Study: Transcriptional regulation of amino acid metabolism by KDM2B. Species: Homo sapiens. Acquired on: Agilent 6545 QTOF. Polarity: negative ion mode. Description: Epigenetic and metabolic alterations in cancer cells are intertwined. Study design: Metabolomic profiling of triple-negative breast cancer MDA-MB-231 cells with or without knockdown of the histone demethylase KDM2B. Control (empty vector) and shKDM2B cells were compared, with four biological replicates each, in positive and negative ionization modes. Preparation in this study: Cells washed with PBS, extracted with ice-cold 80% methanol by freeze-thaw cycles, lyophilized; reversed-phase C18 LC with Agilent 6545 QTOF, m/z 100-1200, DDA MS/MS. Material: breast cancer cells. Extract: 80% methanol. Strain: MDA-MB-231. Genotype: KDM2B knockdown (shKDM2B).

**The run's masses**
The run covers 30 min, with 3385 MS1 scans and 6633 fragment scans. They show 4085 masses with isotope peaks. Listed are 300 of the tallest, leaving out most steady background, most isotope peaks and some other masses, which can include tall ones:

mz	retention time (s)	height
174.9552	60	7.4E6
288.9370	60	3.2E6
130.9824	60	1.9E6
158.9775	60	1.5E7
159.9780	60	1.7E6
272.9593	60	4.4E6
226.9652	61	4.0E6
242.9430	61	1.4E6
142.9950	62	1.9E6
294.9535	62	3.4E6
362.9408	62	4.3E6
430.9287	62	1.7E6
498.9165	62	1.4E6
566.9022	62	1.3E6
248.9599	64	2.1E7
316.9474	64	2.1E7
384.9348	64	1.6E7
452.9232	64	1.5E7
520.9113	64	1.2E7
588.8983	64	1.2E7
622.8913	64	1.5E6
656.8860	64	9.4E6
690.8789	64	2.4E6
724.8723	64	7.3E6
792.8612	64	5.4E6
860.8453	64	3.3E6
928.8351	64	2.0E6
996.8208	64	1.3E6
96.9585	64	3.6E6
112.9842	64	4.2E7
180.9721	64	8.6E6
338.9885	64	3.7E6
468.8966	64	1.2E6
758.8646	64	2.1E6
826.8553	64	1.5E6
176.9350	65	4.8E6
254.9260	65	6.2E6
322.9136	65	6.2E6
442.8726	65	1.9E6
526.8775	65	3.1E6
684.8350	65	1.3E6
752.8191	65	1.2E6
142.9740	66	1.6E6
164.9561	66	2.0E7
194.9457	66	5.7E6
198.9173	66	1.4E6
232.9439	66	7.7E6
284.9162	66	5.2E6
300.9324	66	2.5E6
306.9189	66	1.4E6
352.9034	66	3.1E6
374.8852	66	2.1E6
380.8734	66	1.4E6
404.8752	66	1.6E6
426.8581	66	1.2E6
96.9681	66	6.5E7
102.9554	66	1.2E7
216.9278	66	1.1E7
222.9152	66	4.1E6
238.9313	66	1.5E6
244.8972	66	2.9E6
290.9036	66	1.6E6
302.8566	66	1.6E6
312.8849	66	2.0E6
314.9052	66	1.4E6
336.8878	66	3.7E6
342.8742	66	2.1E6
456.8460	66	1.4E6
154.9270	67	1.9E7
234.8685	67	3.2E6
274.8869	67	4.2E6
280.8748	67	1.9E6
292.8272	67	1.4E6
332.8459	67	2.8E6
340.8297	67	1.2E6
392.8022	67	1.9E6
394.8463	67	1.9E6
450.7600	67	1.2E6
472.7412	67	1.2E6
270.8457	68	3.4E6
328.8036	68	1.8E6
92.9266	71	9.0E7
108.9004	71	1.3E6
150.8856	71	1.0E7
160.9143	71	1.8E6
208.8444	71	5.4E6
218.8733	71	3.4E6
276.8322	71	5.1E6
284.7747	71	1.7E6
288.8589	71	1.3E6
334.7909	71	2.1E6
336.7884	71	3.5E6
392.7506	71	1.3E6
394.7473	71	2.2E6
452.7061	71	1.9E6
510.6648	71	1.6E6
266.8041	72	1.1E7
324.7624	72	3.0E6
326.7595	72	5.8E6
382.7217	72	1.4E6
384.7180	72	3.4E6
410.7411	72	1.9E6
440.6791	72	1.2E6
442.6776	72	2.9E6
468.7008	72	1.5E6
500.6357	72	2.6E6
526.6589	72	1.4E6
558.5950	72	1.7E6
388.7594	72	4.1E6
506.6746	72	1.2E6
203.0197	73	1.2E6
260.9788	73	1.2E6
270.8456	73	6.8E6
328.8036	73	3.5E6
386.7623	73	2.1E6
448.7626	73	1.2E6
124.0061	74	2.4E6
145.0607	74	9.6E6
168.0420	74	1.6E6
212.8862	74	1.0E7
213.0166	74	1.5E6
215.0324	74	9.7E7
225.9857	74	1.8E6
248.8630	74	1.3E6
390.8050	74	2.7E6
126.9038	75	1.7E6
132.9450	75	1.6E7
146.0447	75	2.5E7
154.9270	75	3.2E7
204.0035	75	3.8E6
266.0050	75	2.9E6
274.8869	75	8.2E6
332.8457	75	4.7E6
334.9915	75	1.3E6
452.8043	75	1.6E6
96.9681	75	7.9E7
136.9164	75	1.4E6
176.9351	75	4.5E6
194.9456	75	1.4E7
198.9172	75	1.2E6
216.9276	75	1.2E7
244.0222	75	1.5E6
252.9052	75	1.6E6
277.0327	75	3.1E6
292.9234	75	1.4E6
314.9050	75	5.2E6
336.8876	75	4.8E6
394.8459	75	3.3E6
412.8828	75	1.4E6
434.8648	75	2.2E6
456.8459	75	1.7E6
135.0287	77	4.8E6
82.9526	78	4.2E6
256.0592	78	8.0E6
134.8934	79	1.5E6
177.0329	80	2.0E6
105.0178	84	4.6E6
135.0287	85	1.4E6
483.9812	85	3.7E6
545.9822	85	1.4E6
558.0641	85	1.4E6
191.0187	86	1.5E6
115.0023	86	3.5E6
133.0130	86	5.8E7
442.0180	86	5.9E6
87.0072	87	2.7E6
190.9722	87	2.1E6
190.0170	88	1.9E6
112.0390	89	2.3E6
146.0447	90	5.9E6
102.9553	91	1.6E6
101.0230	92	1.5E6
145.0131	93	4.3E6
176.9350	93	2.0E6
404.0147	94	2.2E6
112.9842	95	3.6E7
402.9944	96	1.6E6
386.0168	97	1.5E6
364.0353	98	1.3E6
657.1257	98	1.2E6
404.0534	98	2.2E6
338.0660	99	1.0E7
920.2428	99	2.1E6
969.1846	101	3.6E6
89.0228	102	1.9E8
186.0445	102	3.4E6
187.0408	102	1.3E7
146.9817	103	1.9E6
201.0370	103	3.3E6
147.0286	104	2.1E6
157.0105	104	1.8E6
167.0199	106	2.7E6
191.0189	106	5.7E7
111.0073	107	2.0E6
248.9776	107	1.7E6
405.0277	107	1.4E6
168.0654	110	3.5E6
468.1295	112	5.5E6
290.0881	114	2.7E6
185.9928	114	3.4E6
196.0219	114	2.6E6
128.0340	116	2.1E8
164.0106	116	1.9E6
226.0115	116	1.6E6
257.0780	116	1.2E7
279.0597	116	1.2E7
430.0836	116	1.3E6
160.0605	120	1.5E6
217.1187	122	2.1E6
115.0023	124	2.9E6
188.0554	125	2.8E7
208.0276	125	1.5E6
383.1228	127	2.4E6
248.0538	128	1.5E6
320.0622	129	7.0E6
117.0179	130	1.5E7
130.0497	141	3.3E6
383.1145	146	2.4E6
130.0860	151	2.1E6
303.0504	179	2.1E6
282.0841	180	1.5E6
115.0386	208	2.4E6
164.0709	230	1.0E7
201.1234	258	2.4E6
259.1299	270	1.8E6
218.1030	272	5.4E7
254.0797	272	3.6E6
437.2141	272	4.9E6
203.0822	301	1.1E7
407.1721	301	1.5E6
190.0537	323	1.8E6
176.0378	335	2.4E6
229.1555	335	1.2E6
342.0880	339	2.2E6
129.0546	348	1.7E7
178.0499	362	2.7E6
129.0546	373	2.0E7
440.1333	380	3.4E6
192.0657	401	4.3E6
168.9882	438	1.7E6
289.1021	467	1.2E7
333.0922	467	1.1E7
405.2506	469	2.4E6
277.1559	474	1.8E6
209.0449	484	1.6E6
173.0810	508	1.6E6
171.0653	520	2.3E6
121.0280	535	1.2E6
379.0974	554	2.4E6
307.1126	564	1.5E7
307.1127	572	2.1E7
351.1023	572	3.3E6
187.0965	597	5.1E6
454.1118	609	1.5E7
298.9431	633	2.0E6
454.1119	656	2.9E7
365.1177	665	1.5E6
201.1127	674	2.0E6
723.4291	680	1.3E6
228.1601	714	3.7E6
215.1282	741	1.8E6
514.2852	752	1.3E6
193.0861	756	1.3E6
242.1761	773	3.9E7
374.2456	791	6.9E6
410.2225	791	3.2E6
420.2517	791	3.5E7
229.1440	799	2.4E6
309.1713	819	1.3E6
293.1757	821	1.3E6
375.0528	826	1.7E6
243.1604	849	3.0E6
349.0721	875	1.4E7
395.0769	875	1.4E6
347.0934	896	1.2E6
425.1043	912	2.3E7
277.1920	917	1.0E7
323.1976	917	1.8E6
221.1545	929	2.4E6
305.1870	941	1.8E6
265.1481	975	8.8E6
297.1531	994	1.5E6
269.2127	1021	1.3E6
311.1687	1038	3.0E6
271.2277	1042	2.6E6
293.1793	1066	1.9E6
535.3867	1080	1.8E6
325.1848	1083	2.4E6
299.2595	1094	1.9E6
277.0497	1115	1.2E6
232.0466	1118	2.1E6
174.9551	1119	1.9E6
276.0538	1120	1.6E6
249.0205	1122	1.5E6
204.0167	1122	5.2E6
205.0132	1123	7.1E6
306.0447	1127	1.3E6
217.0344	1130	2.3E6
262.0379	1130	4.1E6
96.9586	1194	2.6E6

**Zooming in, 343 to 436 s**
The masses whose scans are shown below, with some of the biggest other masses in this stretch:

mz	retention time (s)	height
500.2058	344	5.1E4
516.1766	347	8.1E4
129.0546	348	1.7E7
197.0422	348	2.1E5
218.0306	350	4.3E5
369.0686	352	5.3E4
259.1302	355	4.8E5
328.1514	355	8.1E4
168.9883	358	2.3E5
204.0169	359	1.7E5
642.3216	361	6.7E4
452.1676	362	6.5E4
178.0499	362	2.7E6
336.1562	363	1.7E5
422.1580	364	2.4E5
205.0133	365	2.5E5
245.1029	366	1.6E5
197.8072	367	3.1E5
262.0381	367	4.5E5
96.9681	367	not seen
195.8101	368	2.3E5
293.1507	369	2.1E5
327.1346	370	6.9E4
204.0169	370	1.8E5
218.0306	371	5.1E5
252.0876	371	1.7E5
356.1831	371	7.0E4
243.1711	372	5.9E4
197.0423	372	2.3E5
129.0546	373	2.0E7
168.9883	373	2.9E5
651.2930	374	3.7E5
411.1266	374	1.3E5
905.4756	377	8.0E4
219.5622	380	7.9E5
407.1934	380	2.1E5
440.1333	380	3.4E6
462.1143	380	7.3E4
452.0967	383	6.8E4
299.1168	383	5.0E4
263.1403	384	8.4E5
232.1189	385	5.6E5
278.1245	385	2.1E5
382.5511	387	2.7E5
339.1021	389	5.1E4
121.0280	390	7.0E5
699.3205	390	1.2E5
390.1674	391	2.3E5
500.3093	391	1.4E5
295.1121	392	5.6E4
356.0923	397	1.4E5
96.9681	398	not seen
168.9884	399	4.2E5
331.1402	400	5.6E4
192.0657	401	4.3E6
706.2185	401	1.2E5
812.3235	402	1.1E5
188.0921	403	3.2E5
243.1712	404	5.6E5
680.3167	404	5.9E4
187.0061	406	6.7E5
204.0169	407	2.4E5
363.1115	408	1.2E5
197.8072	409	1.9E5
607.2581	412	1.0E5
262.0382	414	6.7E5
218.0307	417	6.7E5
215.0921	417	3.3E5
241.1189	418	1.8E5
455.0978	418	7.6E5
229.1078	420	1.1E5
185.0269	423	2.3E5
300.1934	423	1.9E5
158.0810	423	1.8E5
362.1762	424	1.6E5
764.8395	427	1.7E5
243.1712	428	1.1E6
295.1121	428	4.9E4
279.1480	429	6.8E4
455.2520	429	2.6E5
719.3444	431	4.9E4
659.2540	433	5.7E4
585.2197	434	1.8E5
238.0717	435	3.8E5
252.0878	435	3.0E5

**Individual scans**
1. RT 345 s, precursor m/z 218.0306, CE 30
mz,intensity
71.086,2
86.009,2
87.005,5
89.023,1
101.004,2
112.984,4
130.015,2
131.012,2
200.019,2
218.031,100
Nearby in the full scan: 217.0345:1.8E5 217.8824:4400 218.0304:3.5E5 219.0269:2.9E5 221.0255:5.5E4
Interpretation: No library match. Formula: undetermined. Neutral losses: H2O to 200.019.

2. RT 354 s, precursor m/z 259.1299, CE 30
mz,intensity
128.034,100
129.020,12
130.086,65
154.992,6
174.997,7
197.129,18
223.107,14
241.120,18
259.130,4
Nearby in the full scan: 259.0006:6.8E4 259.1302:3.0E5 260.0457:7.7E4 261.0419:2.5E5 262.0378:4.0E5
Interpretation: Tentative composition C11H19N2O5-. This spectrum alone may not be enough to confirm it.
Peak formulas, by exact mass: m/z 259.130 C11H19N2O5- precursor; m/z 223.107 C11H15N2O3- (2 H2O lost); m/z 130.086 C6H12NO2-; m/z 128.034 C5H6NO3-

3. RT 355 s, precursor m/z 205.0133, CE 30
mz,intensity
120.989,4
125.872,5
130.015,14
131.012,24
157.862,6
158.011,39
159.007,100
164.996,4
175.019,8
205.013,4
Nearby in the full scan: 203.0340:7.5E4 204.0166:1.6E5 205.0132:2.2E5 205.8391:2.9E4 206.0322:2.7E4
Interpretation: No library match. Candidate ion formulas, none certain: C4H6N4O4P- 0.47. Neutral losses: CH2O2 to 159.007, C2H2O3 to 131.012.

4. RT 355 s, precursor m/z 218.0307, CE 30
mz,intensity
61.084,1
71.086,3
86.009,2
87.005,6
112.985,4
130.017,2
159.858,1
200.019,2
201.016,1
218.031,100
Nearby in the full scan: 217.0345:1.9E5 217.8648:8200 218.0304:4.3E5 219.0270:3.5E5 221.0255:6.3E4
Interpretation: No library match. Formula: undetermined. Neutral losses: H2O to 200.019.

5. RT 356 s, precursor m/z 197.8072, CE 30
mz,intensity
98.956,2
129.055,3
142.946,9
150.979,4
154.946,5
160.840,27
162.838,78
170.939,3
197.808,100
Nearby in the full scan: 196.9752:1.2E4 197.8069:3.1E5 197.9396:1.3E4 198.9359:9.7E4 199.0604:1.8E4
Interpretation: Likely inorganic or metal-containing ion.

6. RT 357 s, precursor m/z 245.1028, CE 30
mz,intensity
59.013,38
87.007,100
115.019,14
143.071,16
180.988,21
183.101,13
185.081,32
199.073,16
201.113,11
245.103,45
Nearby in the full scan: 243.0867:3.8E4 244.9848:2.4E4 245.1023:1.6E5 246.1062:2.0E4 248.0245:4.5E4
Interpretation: Tentative composition C11H17O6-.
Peak formulas, by exact mass: m/z 245.103 C11H17O6- precursor; m/z 185.081 C9H13O4- (C2H4O2 lost); m/z 183.101 C10H15O3- (CH2O3 lost); m/z 143.071 C7H11O3-; m/z 87.007 C3H3O3-; m/z 59.013 C2H3O2-

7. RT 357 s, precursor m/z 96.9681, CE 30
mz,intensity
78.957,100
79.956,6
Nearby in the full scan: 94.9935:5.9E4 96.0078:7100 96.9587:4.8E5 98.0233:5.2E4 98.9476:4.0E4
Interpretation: Likely inorganic or metal-containing ion.

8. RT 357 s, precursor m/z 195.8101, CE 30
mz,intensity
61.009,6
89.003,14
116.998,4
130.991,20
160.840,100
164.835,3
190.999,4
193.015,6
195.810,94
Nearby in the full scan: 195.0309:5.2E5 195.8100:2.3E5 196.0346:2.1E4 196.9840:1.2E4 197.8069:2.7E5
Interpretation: Likely inorganic or metal-containing ion. The spectrum may be mixed.

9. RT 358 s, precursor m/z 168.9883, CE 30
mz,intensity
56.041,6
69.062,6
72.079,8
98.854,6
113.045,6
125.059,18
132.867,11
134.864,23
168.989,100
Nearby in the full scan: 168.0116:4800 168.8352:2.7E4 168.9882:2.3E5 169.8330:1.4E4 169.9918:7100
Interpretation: Likely inorganic or metal-containing ion. This scan alone may not settle the call.

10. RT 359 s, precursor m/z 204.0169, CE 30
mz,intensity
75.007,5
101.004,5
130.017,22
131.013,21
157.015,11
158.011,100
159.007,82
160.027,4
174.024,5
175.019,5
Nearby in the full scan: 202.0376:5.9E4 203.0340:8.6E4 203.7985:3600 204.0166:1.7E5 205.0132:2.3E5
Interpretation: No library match. Formula: undetermined. Neutral losses: CH2O2 to 158.011, C2H2O3 to 130.017.

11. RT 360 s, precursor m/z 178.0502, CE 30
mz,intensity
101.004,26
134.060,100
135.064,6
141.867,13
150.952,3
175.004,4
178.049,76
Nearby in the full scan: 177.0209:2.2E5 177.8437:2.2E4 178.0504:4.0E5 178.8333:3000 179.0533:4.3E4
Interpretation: Ion C9H8NO3-, likely [M-H]- of C9H9NO3; structure open.
Chance of each structure for C9H9NO3 [M-H]-: 4-Acetamidobenzoic acid, CC(=O)Nc1ccc(C(=O)O)cc1 (0.12); Hippuric acid, O=C(O)CNC(=O)c1ccccc1 (0.05); 3-(3-amino-5-hydroxyphenyl)prop-2-enoic acid, Nc1cc(O)cc(C=CC(=O)O)c1 (0.04); none of these (0.79)
Peak formulas, by exact mass: m/z 178.049 C9H8NO3- precursor; m/z 134.060 C8H8NO- (CO2 lost)

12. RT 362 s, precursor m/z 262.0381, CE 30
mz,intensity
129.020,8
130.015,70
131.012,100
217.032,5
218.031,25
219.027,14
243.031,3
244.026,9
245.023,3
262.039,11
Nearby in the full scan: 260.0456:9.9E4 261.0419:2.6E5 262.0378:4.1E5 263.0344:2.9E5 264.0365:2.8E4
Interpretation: Likely metal adduct ion.

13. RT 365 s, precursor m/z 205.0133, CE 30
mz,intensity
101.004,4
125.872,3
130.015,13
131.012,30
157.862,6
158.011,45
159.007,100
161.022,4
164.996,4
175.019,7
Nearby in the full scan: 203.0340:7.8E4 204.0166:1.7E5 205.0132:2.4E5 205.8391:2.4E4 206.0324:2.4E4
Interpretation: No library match. Candidate ion formulas, none certain: C5H6ClN4O3- 0.69. Neutral losses: CH2O2 to 159.007, C2H2O3 to 131.012.

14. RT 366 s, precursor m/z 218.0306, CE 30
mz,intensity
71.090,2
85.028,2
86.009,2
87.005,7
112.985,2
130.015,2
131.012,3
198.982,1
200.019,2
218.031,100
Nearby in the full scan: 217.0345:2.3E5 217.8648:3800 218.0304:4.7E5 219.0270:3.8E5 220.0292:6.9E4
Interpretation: Likely magnesium adduct ion: MgC9H8NO4-.

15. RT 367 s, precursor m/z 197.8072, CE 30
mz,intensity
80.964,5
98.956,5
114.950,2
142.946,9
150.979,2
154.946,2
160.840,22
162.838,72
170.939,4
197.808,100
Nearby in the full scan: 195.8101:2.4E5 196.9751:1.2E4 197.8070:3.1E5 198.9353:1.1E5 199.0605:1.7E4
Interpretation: Likely inorganic or metal-containing ion.

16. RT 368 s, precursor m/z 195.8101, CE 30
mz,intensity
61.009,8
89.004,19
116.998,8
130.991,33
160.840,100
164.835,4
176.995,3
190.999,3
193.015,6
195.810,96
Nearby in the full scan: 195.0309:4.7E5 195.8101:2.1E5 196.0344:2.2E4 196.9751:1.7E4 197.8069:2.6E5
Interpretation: Likely inorganic or metal-containing ion. The spectrum may be mixed.

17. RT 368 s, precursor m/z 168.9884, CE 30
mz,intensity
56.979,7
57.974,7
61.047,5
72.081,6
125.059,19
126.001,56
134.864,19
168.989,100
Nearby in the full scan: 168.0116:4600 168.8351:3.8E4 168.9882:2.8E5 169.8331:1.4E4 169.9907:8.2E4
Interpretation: Likely inorganic or metal-containing ion. This scan alone may not settle the call.

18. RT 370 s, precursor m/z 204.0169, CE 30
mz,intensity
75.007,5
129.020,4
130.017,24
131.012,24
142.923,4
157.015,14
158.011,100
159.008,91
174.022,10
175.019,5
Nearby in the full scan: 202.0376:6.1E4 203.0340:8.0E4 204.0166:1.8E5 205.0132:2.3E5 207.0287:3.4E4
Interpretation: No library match. Formula: undetermined. Neutral losses: CH2O2 to 158.011, C2H2O3 to 130.017.

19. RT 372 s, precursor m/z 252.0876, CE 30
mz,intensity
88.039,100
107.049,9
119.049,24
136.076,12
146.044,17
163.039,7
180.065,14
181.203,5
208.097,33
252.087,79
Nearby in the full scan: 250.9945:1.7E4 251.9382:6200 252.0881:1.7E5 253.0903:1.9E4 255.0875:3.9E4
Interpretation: Neutral formula C12H15NO5 ([M-H]-); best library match N-Lactoyl-tyrosine (N-Lac-Tyr), SMILES CC(O)C(O)=NC(Cc1ccc(O)cc1)C(=O)O.
Peak formulas, by exact mass: m/z 252.087 C12H14NO5- precursor; m/z 208.097 C11H14NO3- (CO2 lost); m/z 180.065 C9H10NO3- (C3H4O2 lost); m/z 163.039 C9H7O3- (*C(Cc1ccc(O)cc1)C(=O)O); m/z 146.044 C5H8NO4- (*C(N=C(O)C(C)O)C(=O)O); m/z 136.076 C8H10NO-; m/z 119.049 C8H7O-; m/z 107.049 C7H7O- (*Cc1ccc(O)cc1); m/z 88.039 C3H6NO2-

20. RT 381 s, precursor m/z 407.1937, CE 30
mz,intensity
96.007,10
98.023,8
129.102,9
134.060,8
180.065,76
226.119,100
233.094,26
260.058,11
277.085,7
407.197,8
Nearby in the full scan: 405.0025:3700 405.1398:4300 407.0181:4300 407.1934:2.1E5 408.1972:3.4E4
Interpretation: Ion formula C19H27N4O6-; adduct and structure open. Likely class: Polypeptides.
Peak formulas, by exact mass: m/z 226.119 C10H16N3O3-; m/z 180.065 C9H10NO3-; m/z 134.060 C8H8NO-; m/z 129.102 C6H13N2O-

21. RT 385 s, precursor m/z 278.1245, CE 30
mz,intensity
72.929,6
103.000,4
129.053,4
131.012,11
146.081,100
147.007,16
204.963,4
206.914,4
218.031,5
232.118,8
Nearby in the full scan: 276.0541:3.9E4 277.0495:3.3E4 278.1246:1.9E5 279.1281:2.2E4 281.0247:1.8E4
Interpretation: Ion formula C11H20NO7-; adduct and structure open. Another ion of the same compound would help confirm this.
Peak formulas, by exact mass: m/z 232.118 C10H18NO5- (CH2O2 lost); m/z 146.081 C6H12NO3-

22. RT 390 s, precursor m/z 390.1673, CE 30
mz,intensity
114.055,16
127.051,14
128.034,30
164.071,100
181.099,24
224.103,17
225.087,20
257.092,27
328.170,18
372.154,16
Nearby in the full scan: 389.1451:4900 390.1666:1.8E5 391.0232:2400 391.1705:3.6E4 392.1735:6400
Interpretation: Ion formula C19H24N3O6-; adduct and structure open.
Peak formulas, by exact mass: m/z 372.154 C19H22N3O5- (H2O lost); m/z 225.087 C10H13N2O4-; m/z 164.071 C9H10NO2-; m/z 128.034 C5H6NO3-; m/z 127.051 C5H7N2O2-; m/z 114.055 C5H8NO2-

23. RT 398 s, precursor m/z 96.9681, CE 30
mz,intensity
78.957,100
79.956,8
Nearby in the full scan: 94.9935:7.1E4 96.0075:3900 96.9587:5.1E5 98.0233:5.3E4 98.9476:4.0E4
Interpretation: Likely inorganic or metal-containing ion.

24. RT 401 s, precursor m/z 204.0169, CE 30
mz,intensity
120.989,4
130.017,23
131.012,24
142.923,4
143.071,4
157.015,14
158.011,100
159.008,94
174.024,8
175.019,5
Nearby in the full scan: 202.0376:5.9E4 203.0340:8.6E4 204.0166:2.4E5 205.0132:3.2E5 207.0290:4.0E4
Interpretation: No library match. Formula: undetermined. Neutral losses: CH2O2 to 158.011, C2H2O3 to 130.017.

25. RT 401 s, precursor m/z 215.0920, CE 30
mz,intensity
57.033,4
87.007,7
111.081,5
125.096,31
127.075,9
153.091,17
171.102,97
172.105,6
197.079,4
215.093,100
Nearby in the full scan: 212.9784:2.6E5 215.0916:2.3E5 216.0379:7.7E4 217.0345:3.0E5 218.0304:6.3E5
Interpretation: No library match. Formula: undetermined.

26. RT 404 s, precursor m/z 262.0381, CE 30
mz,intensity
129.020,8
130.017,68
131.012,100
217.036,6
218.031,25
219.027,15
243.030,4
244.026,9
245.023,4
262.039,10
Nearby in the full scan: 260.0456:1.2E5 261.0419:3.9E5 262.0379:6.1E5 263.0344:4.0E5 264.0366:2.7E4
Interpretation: Likely metal adduct ion.

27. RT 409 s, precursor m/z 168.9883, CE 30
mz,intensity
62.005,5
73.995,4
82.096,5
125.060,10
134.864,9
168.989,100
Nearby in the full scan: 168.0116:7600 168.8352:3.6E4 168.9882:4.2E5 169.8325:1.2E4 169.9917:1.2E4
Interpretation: Likely inorganic or metal-containing ion. This scan alone may not settle the call.

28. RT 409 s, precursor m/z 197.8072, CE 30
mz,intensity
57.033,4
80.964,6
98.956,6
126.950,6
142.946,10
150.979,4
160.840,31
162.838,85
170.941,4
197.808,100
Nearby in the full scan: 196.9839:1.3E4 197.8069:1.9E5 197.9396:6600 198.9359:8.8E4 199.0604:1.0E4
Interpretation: Likely inorganic or metal-containing ion.

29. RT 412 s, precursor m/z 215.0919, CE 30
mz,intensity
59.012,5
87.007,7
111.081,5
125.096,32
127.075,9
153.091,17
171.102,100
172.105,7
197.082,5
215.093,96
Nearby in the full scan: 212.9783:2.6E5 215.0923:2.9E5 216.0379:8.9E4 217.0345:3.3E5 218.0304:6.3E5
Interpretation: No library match. Formula: undetermined.

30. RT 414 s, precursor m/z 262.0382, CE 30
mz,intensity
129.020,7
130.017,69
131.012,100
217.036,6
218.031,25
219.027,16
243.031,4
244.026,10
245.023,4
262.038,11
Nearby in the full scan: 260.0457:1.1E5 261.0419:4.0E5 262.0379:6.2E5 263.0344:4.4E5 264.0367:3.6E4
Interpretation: Likely metal adduct ion.

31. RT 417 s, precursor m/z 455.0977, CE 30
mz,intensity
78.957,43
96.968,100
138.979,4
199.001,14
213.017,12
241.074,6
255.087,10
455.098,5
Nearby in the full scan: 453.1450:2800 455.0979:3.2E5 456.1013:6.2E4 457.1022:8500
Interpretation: C17H21N4O9P, seen as [M-H]-. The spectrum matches flavin mononucleotide, Cc1cc2nc3c(=O)[nH]c(=O)nc-3n(CC(O)C(O)C(O)COP(=O)(O)O)c2cc1C (MSI level 2).
Peak formulas, by exact mass: m/z 455.098 C17H20N4O9P- precursor; m/z 255.087 C13H11N4O2- (*Cn1c2nc(=O)[nH]c(=O)c-2nc2cc(C)c(C)cc21); m/z 241.074 C10H14N2O3P-; m/z 213.017 C6H6N4O3P-; m/z 199.001 C5H4N4O3P-; m/z 96.968 H2O4P- dihydrogen phosphate

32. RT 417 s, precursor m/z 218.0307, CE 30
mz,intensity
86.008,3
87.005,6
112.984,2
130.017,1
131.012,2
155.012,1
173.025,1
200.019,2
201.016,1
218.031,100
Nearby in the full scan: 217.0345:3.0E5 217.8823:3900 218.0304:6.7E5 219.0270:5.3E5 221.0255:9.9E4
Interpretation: Likely magnesium adduct ion: MgC9H8NO4-.

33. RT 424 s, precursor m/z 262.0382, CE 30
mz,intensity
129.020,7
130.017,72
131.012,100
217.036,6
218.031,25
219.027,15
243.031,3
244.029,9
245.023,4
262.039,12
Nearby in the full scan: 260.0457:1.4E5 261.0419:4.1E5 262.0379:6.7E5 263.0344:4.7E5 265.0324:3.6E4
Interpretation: Likely metal adduct ion.

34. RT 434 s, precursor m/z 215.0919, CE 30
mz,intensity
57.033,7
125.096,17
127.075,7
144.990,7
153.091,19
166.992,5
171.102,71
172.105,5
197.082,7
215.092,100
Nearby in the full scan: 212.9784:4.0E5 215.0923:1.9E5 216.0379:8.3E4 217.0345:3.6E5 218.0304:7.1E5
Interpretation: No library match. Formula: undetermined.

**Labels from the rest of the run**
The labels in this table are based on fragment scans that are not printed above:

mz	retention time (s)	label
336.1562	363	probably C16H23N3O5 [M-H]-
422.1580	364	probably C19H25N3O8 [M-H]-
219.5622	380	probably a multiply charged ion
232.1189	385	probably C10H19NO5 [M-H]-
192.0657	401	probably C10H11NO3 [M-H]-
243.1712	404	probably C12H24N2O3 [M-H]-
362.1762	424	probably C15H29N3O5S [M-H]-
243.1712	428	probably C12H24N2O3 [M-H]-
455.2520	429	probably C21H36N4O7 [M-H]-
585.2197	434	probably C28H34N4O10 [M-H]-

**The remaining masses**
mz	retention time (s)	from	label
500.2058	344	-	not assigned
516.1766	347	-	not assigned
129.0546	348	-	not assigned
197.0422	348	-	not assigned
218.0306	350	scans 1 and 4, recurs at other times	not assigned (perhaps background, or a peak's tail)
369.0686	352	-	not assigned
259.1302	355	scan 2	tentatively C11H19N2O5-
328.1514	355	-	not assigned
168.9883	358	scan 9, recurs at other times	probably an inorganic or metal-containing ion (perhaps background, or a peak's tail)
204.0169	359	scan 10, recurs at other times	not assigned (perhaps background, or a peak's tail)
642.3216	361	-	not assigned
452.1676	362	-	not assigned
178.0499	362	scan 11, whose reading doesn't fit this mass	not assigned
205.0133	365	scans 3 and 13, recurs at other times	not assigned (perhaps background, or a peak's tail)
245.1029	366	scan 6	tentatively C11H17O6-
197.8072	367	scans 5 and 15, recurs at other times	probably an inorganic or metal-containing ion (perhaps background, or a peak's tail)
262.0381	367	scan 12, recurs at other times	probably a metal adduct ion (perhaps background, or a peak's tail)
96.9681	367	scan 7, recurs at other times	probably an inorganic or metal-containing ion (not in the survey scan, so doubtful) (perhaps background, or a peak's tail)
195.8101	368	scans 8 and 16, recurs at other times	probably an inorganic or metal-containing ion (perhaps background, or a peak's tail)
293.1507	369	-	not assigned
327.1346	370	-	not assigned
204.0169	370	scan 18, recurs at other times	not assigned (perhaps background, or a peak's tail)
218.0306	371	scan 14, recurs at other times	probably a magnesium adduct ion (perhaps background, or a peak's tail)
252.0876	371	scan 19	putatively N-Lactoyl-tyrosine (N-Lac-Tyr), C12H15NO5 [M-H]-
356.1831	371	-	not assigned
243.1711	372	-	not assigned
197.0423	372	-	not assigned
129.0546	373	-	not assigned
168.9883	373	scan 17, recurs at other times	probably an inorganic or metal-containing ion (perhaps background, or a peak's tail)
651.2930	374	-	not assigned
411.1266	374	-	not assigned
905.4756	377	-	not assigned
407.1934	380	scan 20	C19H27N4O6-
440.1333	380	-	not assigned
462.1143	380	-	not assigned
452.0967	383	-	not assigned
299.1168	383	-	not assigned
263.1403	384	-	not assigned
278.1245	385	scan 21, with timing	probably [M+HCOO]- of the molecule that gives 232.1189 (C10H19NO5)
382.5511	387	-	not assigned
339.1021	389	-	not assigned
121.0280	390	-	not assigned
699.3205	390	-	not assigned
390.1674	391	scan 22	C19H24N3O6-
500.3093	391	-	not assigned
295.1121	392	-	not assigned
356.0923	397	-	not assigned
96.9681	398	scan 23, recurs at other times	probably an inorganic or metal-containing ion (not in the survey scan, so doubtful) (perhaps background, or a peak's tail)
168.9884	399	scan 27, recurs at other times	probably an inorganic or metal-containing ion (perhaps background, or a peak's tail)
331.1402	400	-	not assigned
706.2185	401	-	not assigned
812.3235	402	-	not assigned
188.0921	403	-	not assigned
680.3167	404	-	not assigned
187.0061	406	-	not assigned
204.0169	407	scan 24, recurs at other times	not assigned (perhaps background, or a peak's tail)
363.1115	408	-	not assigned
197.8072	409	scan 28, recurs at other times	probably an inorganic or metal-containing ion (perhaps background, or a peak's tail)
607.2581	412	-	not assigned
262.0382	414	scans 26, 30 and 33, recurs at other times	probably a metal adduct ion (perhaps background, or a peak's tail)
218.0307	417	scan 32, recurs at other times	probably a magnesium adduct ion (perhaps background, or a peak's tail)
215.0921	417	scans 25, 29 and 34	not assigned
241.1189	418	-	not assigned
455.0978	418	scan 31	putatively flavin mononucleotide, C17H21N4O9P [M-H]-
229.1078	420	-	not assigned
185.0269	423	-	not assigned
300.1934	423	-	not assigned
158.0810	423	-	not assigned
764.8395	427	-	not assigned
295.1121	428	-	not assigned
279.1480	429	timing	probably [M+Cl]- of the molecule that gives 243.1712 (C12H24N2O3)
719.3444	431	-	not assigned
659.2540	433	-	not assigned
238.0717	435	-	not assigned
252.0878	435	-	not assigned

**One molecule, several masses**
- At 385 s, 2 masses probably come from one molecule, C10H19NO5: 232.1189 [M-H]- and 278.1245 [M+HCOO]-.
- At 428 s, 2 masses probably come from one molecule, C12H24N2O3: 243.1712 [M-H]- and 279.1480 [M+Cl]-.